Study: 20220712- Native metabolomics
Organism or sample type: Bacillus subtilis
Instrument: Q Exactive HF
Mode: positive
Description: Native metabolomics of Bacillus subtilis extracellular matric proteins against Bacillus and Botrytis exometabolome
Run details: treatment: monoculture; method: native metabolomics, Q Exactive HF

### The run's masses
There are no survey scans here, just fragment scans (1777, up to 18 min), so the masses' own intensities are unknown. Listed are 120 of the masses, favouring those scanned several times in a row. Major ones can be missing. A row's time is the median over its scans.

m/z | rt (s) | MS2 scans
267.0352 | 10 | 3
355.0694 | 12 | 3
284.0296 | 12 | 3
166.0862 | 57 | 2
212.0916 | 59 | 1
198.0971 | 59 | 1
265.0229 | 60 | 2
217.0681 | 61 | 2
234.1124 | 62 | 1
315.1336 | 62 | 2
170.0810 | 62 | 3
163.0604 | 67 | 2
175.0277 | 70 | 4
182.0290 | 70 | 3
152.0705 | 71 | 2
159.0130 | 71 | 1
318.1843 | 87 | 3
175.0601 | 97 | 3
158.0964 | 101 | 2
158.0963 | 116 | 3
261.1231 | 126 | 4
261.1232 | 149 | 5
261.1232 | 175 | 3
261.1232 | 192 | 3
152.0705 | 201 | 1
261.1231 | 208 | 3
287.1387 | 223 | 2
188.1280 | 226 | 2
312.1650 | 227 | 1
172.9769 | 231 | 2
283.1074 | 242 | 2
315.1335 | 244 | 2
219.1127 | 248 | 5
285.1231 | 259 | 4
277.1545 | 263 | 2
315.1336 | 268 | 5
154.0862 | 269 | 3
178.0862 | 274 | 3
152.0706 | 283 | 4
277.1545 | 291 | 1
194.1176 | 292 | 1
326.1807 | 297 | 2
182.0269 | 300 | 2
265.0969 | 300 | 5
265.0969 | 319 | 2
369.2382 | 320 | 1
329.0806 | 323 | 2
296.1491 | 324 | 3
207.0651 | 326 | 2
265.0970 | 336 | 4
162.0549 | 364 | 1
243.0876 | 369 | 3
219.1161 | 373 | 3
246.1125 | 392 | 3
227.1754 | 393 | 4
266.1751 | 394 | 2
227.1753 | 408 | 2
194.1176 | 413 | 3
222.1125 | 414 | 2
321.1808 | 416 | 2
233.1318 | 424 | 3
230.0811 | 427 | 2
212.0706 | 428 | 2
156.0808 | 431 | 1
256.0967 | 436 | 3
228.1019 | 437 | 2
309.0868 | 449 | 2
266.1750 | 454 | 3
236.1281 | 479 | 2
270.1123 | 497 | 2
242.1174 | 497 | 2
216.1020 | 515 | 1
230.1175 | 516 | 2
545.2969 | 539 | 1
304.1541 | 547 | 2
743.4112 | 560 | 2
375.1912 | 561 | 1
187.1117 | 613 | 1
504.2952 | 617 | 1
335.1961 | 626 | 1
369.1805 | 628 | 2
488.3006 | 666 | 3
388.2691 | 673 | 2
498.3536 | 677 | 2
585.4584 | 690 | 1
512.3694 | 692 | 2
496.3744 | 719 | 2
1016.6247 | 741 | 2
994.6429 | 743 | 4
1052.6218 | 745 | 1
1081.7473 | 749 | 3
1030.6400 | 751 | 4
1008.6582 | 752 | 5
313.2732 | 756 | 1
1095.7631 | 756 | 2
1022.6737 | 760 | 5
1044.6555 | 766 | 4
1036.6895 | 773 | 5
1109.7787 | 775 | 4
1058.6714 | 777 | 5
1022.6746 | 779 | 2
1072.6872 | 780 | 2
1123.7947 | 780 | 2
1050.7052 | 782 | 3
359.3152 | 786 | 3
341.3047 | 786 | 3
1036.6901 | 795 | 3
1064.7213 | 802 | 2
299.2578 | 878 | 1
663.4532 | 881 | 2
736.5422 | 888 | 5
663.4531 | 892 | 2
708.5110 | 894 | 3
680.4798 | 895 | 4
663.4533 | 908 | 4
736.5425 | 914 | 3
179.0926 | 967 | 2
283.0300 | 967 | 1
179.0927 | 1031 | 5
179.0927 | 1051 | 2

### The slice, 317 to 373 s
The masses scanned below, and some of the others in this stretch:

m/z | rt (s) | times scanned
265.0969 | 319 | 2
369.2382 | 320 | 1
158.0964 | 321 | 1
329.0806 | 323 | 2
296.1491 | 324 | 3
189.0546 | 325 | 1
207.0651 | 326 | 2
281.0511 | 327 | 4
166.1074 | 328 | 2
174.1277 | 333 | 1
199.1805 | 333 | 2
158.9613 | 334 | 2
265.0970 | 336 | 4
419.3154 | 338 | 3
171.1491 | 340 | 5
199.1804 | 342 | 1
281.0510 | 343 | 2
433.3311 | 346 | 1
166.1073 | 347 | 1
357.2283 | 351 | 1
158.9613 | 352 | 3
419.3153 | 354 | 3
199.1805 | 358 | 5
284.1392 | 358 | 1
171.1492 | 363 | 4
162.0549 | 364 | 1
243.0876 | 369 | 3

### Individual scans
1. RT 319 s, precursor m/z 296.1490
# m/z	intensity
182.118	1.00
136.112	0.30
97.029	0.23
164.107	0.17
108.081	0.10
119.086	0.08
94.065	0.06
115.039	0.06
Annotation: Ion formula C15H22NO5+; adduct and structure open.
Peak assignments:
- 182.118 C10H16NO2+
- 164.107 C10H14NO+
- 136.112 C9H14N+
- 119.086 C9H11+
- 115.039 C5H7O3+
- 108.081 C7H10N+
- 97.029 C5H5O2+
- 94.065 C6H8N+

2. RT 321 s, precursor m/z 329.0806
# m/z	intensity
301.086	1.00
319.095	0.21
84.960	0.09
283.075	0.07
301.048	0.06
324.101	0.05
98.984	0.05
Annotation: Ion formula probably C21H13O4+.
Peak assignments:
- 301.086 C20H13O3+ (loss of CO)
- 283.075 C20H11O2+ (loss of CH2O2)

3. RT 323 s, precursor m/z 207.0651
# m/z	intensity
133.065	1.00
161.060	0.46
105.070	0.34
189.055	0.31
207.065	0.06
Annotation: Ion formula C11H11O4+; adduct and structure open.
Peak assignments:
- 207.065 C11H11O4+ precursor
- 189.055 C11H9O3+ (loss of H2O)
- 161.060 C10H9O2+ (loss of CH2O2)
- 133.065 C9H9O+ (loss of C2H2O3)
- 105.070 C8H9+

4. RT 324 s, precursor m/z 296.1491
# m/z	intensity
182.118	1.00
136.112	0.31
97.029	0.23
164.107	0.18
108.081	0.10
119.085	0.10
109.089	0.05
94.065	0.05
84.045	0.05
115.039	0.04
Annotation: Ion formula C15H22NO5+; adduct and structure open.
Peak assignments:
- 182.118 C10H16NO2+
- 164.107 C10H14NO+
- 136.112 C9H14N+
- 119.085 C9H11+
- 115.039 C5H7O3+
- 108.081 C7H10N+
- 97.029 C5H5O2+
- 94.065 C6H8N+
- 84.045 C4H6NO+

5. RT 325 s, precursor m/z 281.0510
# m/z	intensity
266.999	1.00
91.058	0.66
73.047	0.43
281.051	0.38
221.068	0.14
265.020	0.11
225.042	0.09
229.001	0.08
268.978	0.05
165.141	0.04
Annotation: Reads as siloxane background ion.

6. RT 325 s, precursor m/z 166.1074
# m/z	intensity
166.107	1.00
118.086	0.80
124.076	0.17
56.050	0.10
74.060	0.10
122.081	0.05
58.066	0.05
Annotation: [M+H]+ of C6H15NO4; best candidate, uncertain: 2-hydroxy-N,N-bis(2-hydroxyethyl)ethanamine oxide, [O-][N+](CCO)(CCO)CCO.
Ranked candidates for C6H15NO4 [M+H]+:
- 63% 2-hydroxy-N,N-bis(2-hydroxyethyl)ethanamine oxide, [O-][N+](CCO)(CCO)CCO
- 37% none of these
Peak assignments:
- 166.107 C6H16NO4+ precursor
- 122.081 C4H12NO3+ (loss of C2H4O)
- 118.086 C5H12NO2+ (loss of CH4O2)
- 74.060 C3H8NO+ (loss of C3H8O3)
- 58.066 C3H8N+
- 56.050 C3H6N+

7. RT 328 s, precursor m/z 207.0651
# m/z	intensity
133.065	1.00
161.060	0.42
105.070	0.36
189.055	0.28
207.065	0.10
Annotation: Ion formula C11H11O4+; adduct and structure open.
Peak assignments:
- 207.065 C11H11O4+ precursor
- 189.055 C11H9O3+ (loss of H2O)
- 161.060 C10H9O2+ (loss of CH2O2)
- 133.065 C9H9O+ (loss of C2H2O3)
- 105.070 C8H9+

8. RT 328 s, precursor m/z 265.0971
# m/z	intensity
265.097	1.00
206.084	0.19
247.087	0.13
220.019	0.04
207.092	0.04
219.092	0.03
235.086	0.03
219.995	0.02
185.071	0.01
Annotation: [M+H]+ of C16H12N2O2, probably Perlolyrine, OCc1ccc(-c2nccc3c2[nH]c2ccccc23)o1.
Ranked candidates for C16H12N2O2 [M+H]+:
- 72% Perlolyrine, OCc1ccc(-c2nccc3c2[nH]c2ccccc23)o1
- 28% none of these
Peak assignments:
- 265.097 C16H13N2O2+ precursor
- 247.087 C16H11N2O+ (loss of H2O)
- 235.086 C15H11N2O+ (loss of CH2O)
- 219.092 C15H11N2+ (loss of CH2O2)
- 207.092 C14H11N2+ (loss of C2H2O2)
- 206.084 C14H10N2+•
- 185.071 C11H9N2O+ (loss of C5H4O)

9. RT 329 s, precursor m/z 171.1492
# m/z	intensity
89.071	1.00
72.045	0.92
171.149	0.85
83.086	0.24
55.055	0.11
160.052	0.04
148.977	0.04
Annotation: Ion C9H19N2O+, likely [M+H]+ of C9H18N2O; structure open.
Ranked candidates for C9H18N2O [M+H]+:
- 28% 3-Cyclohexyl-1,1-dimethylurea, CN(C)C(=O)NC1CCCCC1
- 72% none of these
Peak assignments:
- 171.149 C9H19N2O+ precursor
- 89.071 C3H9N2O+ (loss of C6H10)
- 83.086 C6H11+ (loss of C3H8N2O)
- 72.045 C3H6NO+ (loss of C6H13N)
- 55.055 C4H7+

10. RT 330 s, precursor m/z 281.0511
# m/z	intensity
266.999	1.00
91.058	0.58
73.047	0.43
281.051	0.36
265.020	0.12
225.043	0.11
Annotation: Reads as siloxane background ion.

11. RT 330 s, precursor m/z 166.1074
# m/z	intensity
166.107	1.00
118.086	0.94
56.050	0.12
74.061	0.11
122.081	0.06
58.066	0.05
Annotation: [M+H]+ of C6H15NO4; best candidate, uncertain: 2-hydroxy-N,N-bis(2-hydroxyethyl)ethanamine oxide, [O-][N+](CCO)(CCO)CCO.
Ranked candidates for C6H15NO4 [M+H]+:
- 63% 2-hydroxy-N,N-bis(2-hydroxyethyl)ethanamine oxide, [O-][N+](CCO)(CCO)CCO
- 37% none of these
Peak assignments:
- 166.107 C6H16NO4+ precursor
- 122.081 C4H12NO3+ (loss of C2H4O)
- 118.086 C5H12NO2+ (loss of CH4O2)
- 74.061 C3H8NO+ (loss of C3H8O3)
- 58.066 C3H8N+
- 56.050 C3H6N+

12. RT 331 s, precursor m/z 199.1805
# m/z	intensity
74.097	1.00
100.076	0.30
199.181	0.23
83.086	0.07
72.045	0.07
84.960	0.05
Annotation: Ion C11H23N2O+, likely [M+H]+ of C11H22N2O; structure open.
Ranked candidates for C11H22N2O [M+H]+:
- 20% 3-cyclohexyl-1,1-diethylurea, CCN(CC)C(=O)NC1CCCCC1
- 80% none of these
Peak assignments:
- 199.181 C11H23N2O+ precursor
- 100.076 C5H10NO+ (loss of C6H13N)
- 83.086 C6H11+
- 74.097 C4H12N+
- 72.045 C3H6NO+

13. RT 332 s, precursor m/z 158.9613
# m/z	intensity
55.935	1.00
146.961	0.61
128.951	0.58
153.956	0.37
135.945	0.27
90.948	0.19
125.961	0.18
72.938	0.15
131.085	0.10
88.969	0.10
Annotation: Reads as salt cluster ion.

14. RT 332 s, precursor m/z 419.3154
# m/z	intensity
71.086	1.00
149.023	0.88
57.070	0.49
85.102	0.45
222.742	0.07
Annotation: By mass alone: 85.102 C6H13+, 71.086 C5H11+.

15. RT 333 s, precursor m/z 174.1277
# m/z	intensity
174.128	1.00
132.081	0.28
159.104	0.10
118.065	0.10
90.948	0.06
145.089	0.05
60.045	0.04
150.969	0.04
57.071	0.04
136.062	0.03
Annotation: Likely 2,2,4-Trimethyl-1,2-dihydroquinoline, CC1=CC(C)(C)Nc2ccccc21 or a close isomer (C12H15N, [M+H]+).
Ranked candidates for C12H15N [M+H]+:
- 39% 2,2,4-Trimethyl-1,2-dihydroquinoline, CC1=CC(C)(C)Nc2ccccc21
- 61% none of these
Peak assignments:
- 174.128 C12H16N+ precursor
- 159.104 C11H13N+•
- 145.089 C10H11N+•
- 132.081 C9H10N+ (loss of C3H6)
- 118.065 C8H8N+ (loss of C4H8)
- 57.071 C4H9+

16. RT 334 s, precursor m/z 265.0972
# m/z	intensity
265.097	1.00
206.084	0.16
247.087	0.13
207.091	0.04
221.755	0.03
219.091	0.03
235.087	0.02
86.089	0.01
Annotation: [M+H]+ of C16H12N2O2, probably Perlolyrine, OCc1ccc(-c2nccc3c2[nH]c2ccccc23)o1.
Ranked candidates for C16H12N2O2 [M+H]+:
- 72% Perlolyrine, OCc1ccc(-c2nccc3c2[nH]c2ccccc23)o1
- 28% none of these
Peak assignments:
- 265.097 C16H13N2O2+ precursor
- 247.087 C16H11N2O+ (loss of H2O)
- 235.087 C15H11N2O+ (loss of CH2O)
- 219.091 C15H11N2+ (loss of CH2O2)
- 207.091 C14H11N2+ (loss of C2H2O2)
- 206.084 C14H10N2+•

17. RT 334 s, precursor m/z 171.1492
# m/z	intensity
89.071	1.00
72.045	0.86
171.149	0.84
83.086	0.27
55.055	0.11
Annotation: Ion C9H19N2O+, likely [M+H]+ of C9H18N2O; structure open.
Ranked candidates for C9H18N2O [M+H]+:
- 28% 3-Cyclohexyl-1,1-dimethylurea, CN(C)C(=O)NC1CCCCC1
- 72% none of these
Peak assignments:
- 171.149 C9H19N2O+ precursor
- 89.071 C3H9N2O+ (loss of C6H10)
- 83.086 C6H11+ (loss of C3H8N2O)
- 72.045 C3H6NO+ (loss of C6H13N)
- 55.055 C4H7+

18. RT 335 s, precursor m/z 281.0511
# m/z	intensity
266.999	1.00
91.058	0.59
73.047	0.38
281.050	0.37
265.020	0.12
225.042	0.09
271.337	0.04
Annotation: Reads as siloxane background ion.

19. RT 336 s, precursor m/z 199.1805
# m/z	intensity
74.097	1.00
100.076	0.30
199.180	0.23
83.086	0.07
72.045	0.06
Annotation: Ion C11H23N2O+, likely [M+H]+ of C11H22N2O; structure open. Class: Organic carbonic acids and derivatives.
Ranked candidates for C11H22N2O [M+H]+:
- 20% 3-cyclohexyl-1,1-diethylurea, CCN(CC)C(=O)NC1CCCCC1
- 80% none of these
Peak assignments:
- 199.180 C11H23N2O+ precursor
- 100.076 C5H10NO+ (loss of C6H13N)
- 83.086 C6H11+
- 74.097 C4H12N+
- 72.045 C3H6NO+

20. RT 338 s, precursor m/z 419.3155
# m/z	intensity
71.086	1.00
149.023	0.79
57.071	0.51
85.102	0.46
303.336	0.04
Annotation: By mass alone: 85.102 C6H13+, 71.086 C5H11+.

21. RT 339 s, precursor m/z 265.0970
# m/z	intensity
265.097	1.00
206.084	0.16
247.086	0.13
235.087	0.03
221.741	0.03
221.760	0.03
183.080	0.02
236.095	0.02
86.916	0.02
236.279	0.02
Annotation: Ion C16H13N2O2+, likely [M+H]+ of C16H12N2O2; structure open.
Ranked candidates for C16H12N2O2 [M+H]+:
- 29% Perlolyrine, OCc1ccc(-c2nccc3c2[nH]c2ccccc23)o1
- 27% [2-(9H-pyrido[3,4-b]indol-1-yl)furan-3-yl]methanol, OCc1ccoc1-c1nccc2c1[nH]c1ccccc12
- 8% OCc1ccc(-c2nccc3[nH]c4ccccc4c23)o1
- 3% [1-(furan-3-yl)-9H-pyrido[3,4-b]indol-7-yl]methanol, OCc1ccc2c(c1)[nH]c1c(-c3ccoc3)nccc12
- 33% none of these
Peak assignments:
- 265.097 C16H13N2O2+ precursor
- 247.086 C16H11N2O+ (loss of H2O)
- 236.095 C15H12N2O+•
- 235.087 C15H11N2O+ (loss of CH2O)
- 206.084 C14H10N2+•
- 183.080 C13H11O+ (loss of C3H2N2O)

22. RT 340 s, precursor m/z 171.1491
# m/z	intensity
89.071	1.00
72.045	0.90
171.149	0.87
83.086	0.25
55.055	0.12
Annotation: Ion C9H19N2O+, likely [M+H]+ of C9H18N2O; structure open.
Ranked candidates for C9H18N2O [M+H]+:
- 28% 3-Cyclohexyl-1,1-dimethylurea, CN(C)C(=O)NC1CCCCC1
- 72% none of these
Peak assignments:
- 171.149 C9H19N2O+ precursor
- 89.071 C3H9N2O+ (loss of C6H10)
- 83.086 C6H11+ (loss of C3H8N2O)
- 72.045 C3H6NO+ (loss of C6H13N)
- 55.055 C4H7+

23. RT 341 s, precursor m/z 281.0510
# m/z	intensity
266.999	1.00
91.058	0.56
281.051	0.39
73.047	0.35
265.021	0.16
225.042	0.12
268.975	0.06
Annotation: Reads as siloxane background ion.

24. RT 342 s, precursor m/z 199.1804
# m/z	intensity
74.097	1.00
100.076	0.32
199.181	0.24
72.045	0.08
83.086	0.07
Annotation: Ion C11H23N2O+, likely [M+H]+ of C11H22N2O; structure open.
Ranked candidates for C11H22N2O [M+H]+:
- 20% 3-cyclohexyl-1,1-diethylurea, CCN(CC)C(=O)NC1CCCCC1
- 80% none of these
Peak assignments:
- 199.181 C11H23N2O+ precursor
- 100.076 C5H10NO+ (loss of C6H13N)
- 83.086 C6H11+
- 74.097 C4H12N+
- 72.045 C3H6NO+

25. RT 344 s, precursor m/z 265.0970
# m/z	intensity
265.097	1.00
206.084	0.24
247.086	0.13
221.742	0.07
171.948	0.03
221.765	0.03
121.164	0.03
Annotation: Ion C16H13N2O2+, likely [M+H]+ of C16H12N2O2; structure open.
Ranked candidates for C16H12N2O2 [M+H]+:
- 42% Perlolyrine, OCc1ccc(-c2nccc3c2[nH]c2ccccc23)o1
- 7% OCc1ccc(-c2nccc3[nH]c4ccccc4c23)o1
- 51% none of these
Peak assignments:
- 265.097 C16H13N2O2+ precursor
- 247.086 C16H11N2O+ (loss of H2O)
- 206.084 C14H10N2+•

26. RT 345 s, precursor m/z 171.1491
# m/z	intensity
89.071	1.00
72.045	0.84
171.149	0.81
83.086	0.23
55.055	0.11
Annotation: Ion C9H19N2O+, likely [M+H]+ of C9H18N2O; structure open.
Ranked candidates for C9H18N2O [M+H]+:
- 28% 3-Cyclohexyl-1,1-dimethylurea, CN(C)C(=O)NC1CCCCC1
- 72% none of these
Peak assignments:
- 171.149 C9H19N2O+ precursor
- 89.071 C3H9N2O+ (loss of C6H10)
- 83.086 C6H11+ (loss of C3H8N2O)
- 72.045 C3H6NO+ (loss of C6H13N)
- 55.055 C4H7+

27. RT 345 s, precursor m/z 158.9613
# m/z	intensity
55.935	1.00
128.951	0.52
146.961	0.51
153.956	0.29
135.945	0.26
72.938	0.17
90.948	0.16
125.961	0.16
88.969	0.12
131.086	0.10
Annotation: Reads as salt cluster ion.

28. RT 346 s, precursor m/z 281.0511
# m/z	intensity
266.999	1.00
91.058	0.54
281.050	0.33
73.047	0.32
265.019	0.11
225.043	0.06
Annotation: Reads as siloxane background ion.

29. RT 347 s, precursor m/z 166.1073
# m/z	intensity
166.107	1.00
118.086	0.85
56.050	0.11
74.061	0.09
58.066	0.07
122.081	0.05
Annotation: [M+H]+ of C6H15NO4; best candidate, uncertain: 2-hydroxy-N,N-bis(2-hydroxyethyl)ethanamine oxide, [O-][N+](CCO)(CCO)CCO.
Ranked candidates for C6H15NO4 [M+H]+:
- 63% 2-hydroxy-N,N-bis(2-hydroxyethyl)ethanamine oxide, [O-][N+](CCO)(CCO)CCO
- 37% none of these
Peak assignments:
- 166.107 C6H16NO4+ precursor
- 122.081 C4H12NO3+ (loss of C2H4O)
- 118.086 C5H12NO2+ (loss of CH4O2)
- 74.061 C3H8NO+ (loss of C3H8O3)
- 58.066 C3H8N+
- 56.050 C3H6N+

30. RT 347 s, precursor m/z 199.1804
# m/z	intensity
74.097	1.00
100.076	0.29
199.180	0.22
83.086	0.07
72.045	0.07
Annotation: Ion C11H23N2O+, likely [M+H]+ of C11H22N2O; structure open. Class: Organic carbonic acids and derivatives.
Ranked candidates for C11H22N2O [M+H]+:
- 20% 3-cyclohexyl-1,1-diethylurea, CCN(CC)C(=O)NC1CCCCC1
- 80% none of these
Peak assignments:
- 199.180 C11H23N2O+ precursor
- 100.076 C5H10NO+ (loss of C6H13N)
- 83.086 C6H11+
- 74.097 C4H12N+
- 72.045 C3H6NO+

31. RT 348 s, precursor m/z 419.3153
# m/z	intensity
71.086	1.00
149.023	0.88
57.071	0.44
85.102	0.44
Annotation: By mass alone: 85.102 C6H13+, 71.086 C5H11+.

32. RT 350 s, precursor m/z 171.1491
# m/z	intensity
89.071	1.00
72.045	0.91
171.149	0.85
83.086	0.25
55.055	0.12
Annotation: Ion C9H19N2O+, likely [M+H]+ of C9H18N2O; structure open.
Ranked candidates for C9H18N2O [M+H]+:
- 28% 3-Cyclohexyl-1,1-dimethylurea, CN(C)C(=O)NC1CCCCC1
- 72% none of these
Peak assignments:
- 171.149 C9H19N2O+ precursor
- 89.071 C3H9N2O+ (loss of C6H10)
- 83.086 C6H11+ (loss of C3H8N2O)
- 72.045 C3H6NO+ (loss of C6H13N)
- 55.055 C4H7+

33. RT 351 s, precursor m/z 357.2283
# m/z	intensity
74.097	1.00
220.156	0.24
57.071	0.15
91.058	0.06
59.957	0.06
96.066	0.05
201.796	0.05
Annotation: Candidate ion formulas, none certain: C20H29N4O2+ 0.11. By mass alone: 74.097 C4H12N+.

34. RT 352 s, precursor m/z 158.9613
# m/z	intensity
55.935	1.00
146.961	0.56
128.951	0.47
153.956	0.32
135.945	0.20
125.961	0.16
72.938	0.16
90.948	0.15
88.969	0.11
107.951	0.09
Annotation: Reads as salt cluster ion.

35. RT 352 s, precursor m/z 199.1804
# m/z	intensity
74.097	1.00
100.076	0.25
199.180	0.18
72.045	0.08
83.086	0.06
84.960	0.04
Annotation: Ion C11H23N2O+, likely [M+H]+ of C11H22N2O; structure open. Class: Organic carbonic acids and derivatives.
Ranked candidates for C11H22N2O [M+H]+:
- 20% 3-cyclohexyl-1,1-diethylurea, CCN(CC)C(=O)NC1CCCCC1
- 80% none of these
Peak assignments:
- 199.180 C11H23N2O+ precursor
- 100.076 C5H10NO+ (loss of C6H13N)
- 83.086 C6H11+
- 74.097 C4H12N+
- 72.045 C3H6NO+

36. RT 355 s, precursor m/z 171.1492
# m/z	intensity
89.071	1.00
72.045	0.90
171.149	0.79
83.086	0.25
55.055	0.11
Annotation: Ion C9H19N2O+, likely [M+H]+ of C9H18N2O; structure open.
Ranked candidates for C9H18N2O [M+H]+:
- 28% 3-Cyclohexyl-1,1-dimethylurea, CN(C)C(=O)NC1CCCCC1
- 72% none of these
Peak assignments:
- 171.149 C9H19N2O+ precursor
- 89.071 C3H9N2O+ (loss of C6H10)
- 83.086 C6H11+ (loss of C3H8N2O)
- 72.045 C3H6NO+ (loss of C6H13N)
- 55.055 C4H7+

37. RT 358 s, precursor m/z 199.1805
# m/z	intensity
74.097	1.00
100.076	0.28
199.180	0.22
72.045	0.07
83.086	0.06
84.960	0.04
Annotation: Ion C11H23N2O+, likely [M+H]+ of C11H22N2O; structure open.
Ranked candidates for C11H22N2O [M+H]+:
- 20% 3-cyclohexyl-1,1-diethylurea, CCN(CC)C(=O)NC1CCCCC1
- 80% none of these
Peak assignments:
- 199.180 C11H23N2O+ precursor
- 100.076 C5H10NO+ (loss of C6H13N)
- 83.086 C6H11+
- 74.097 C4H12N+
- 72.045 C3H6NO+

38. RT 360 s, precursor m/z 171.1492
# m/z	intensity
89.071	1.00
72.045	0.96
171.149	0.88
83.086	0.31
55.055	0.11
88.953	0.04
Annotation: Ion C9H19N2O+, likely [M+H]+ of C9H18N2O; structure open.
Ranked candidates for C9H18N2O [M+H]+:
- 28% 3-Cyclohexyl-1,1-dimethylurea, CN(C)C(=O)NC1CCCCC1
- 72% none of these
Peak assignments:
- 171.149 C9H19N2O+ precursor
- 89.071 C3H9N2O+ (loss of C6H10)
- 83.086 C6H11+ (loss of C3H8N2O)
- 72.045 C3H6NO+ (loss of C6H13N)
- 55.055 C4H7+

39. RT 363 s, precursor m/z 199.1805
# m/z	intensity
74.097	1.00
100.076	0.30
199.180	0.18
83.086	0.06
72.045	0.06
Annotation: Ion C11H23N2O+, likely [M+H]+ of C11H22N2O; structure open.
Ranked candidates for C11H22N2O [M+H]+:
- 20% 3-cyclohexyl-1,1-diethylurea, CCN(CC)C(=O)NC1CCCCC1
- 80% none of these
Peak assignments:
- 199.180 C11H23N2O+ precursor
- 100.076 C5H10NO+ (loss of C6H13N)
- 83.086 C6H11+
- 74.097 C4H12N+
- 72.045 C3H6NO+

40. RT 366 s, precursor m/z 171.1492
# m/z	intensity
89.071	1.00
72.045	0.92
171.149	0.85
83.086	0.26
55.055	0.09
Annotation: Ion C9H19N2O+, likely [M+H]+ of C9H18N2O; structure open.
Ranked candidates for C9H18N2O [M+H]+:
- 28% 3-Cyclohexyl-1,1-dimethylurea, CN(C)C(=O)NC1CCCCC1
- 72% none of these
Peak assignments:
- 171.149 C9H19N2O+ precursor
- 89.071 C3H9N2O+ (loss of C6H10)
- 83.086 C6H11+ (loss of C3H8N2O)
- 72.045 C3H6NO+ (loss of C6H13N)
- 55.055 C4H7+

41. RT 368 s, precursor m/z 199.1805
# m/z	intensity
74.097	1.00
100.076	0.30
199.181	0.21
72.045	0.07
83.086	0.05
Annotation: Ion C11H23N2O+, likely [M+H]+ of C11H22N2O; structure open.
Ranked candidates for C11H22N2O [M+H]+:
- 20% 3-cyclohexyl-1,1-diethylurea, CCN(CC)C(=O)NC1CCCCC1
- 80% none of these
Peak assignments:
- 199.181 C11H23N2O+ precursor
- 100.076 C5H10NO+ (loss of C6H13N)
- 83.086 C6H11+
- 74.097 C4H12N+
- 72.045 C3H6NO+

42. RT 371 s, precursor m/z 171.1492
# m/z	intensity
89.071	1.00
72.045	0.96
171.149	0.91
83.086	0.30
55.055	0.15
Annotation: Ion C9H19N2O+, likely [M+H]+ of C9H18N2O; structure open.
Ranked candidates for C9H18N2O [M+H]+:
- 28% 3-Cyclohexyl-1,1-dimethylurea, CN(C)C(=O)NC1CCCCC1
- 72% none of these
Peak assignments:
- 171.149 C9H19N2O+ precursor
- 89.071 C3H9N2O+ (loss of C6H10)
- 83.086 C6H11+ (loss of C3H8N2O)
- 72.045 C3H6NO+ (loss of C6H13N)
- 55.055 C4H7+

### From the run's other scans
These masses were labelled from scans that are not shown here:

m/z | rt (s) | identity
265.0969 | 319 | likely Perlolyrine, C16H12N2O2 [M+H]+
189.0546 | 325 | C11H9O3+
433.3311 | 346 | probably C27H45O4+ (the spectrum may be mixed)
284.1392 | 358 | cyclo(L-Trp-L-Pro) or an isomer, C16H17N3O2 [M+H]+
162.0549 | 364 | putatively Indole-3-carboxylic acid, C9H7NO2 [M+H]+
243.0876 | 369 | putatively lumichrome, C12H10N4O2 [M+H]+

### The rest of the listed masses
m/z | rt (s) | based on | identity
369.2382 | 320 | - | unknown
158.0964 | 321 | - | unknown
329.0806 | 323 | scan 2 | tentatively C21H13O4+
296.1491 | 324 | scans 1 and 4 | C15H22NO5+
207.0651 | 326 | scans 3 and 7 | C11H11O4+
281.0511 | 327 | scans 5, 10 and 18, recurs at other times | probably a siloxane background ion (perhaps background, or a peak's tail)
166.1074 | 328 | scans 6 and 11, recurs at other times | tentatively 2-hydroxy-N,N-bis(2-hydroxyethyl)ethanamine oxide, C6H15NO4 [M+H]+, usually a lab contaminant (perhaps background, or a peak's tail)
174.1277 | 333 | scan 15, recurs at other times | likely 2,2,4-Trimethyl-1,2-dihydroquinoline or an isomer, C12H15N [M+H]+, usually a lab contaminant (perhaps background, or a peak's tail)
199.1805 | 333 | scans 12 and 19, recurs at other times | probably C11H22N2O [M+H]+ (perhaps background, or a peak's tail)
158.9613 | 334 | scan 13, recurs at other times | probably a salt cluster ion (perhaps background, or a peak's tail)
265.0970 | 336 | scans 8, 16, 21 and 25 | likely Perlolyrine, C16H12N2O2 [M+H]+
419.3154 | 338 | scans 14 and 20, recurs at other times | unknown (perhaps background, or a peak's tail)
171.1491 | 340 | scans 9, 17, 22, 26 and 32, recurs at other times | probably C9H18N2O [M+H]+ (perhaps background, or a peak's tail)
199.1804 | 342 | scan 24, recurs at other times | probably C11H22N2O [M+H]+ (perhaps background, or a peak's tail)
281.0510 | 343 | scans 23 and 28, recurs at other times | probably a siloxane background ion (perhaps background, or a peak's tail)
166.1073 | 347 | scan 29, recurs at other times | tentatively 2-hydroxy-N,N-bis(2-hydroxyethyl)ethanamine oxide, C6H15NO4 [M+H]+, usually a lab contaminant (perhaps background, or a peak's tail)
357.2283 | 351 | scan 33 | unknown
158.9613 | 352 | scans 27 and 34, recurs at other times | probably a salt cluster ion (perhaps background, or a peak's tail)
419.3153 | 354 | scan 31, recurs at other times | unknown (perhaps background, or a peak's tail)
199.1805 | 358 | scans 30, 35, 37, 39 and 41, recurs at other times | probably C11H22N2O [M+H]+ (perhaps background, or a peak's tail)
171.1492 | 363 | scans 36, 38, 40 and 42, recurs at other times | probably C9H18N2O [M+H]+ (perhaps background, or a peak's tail)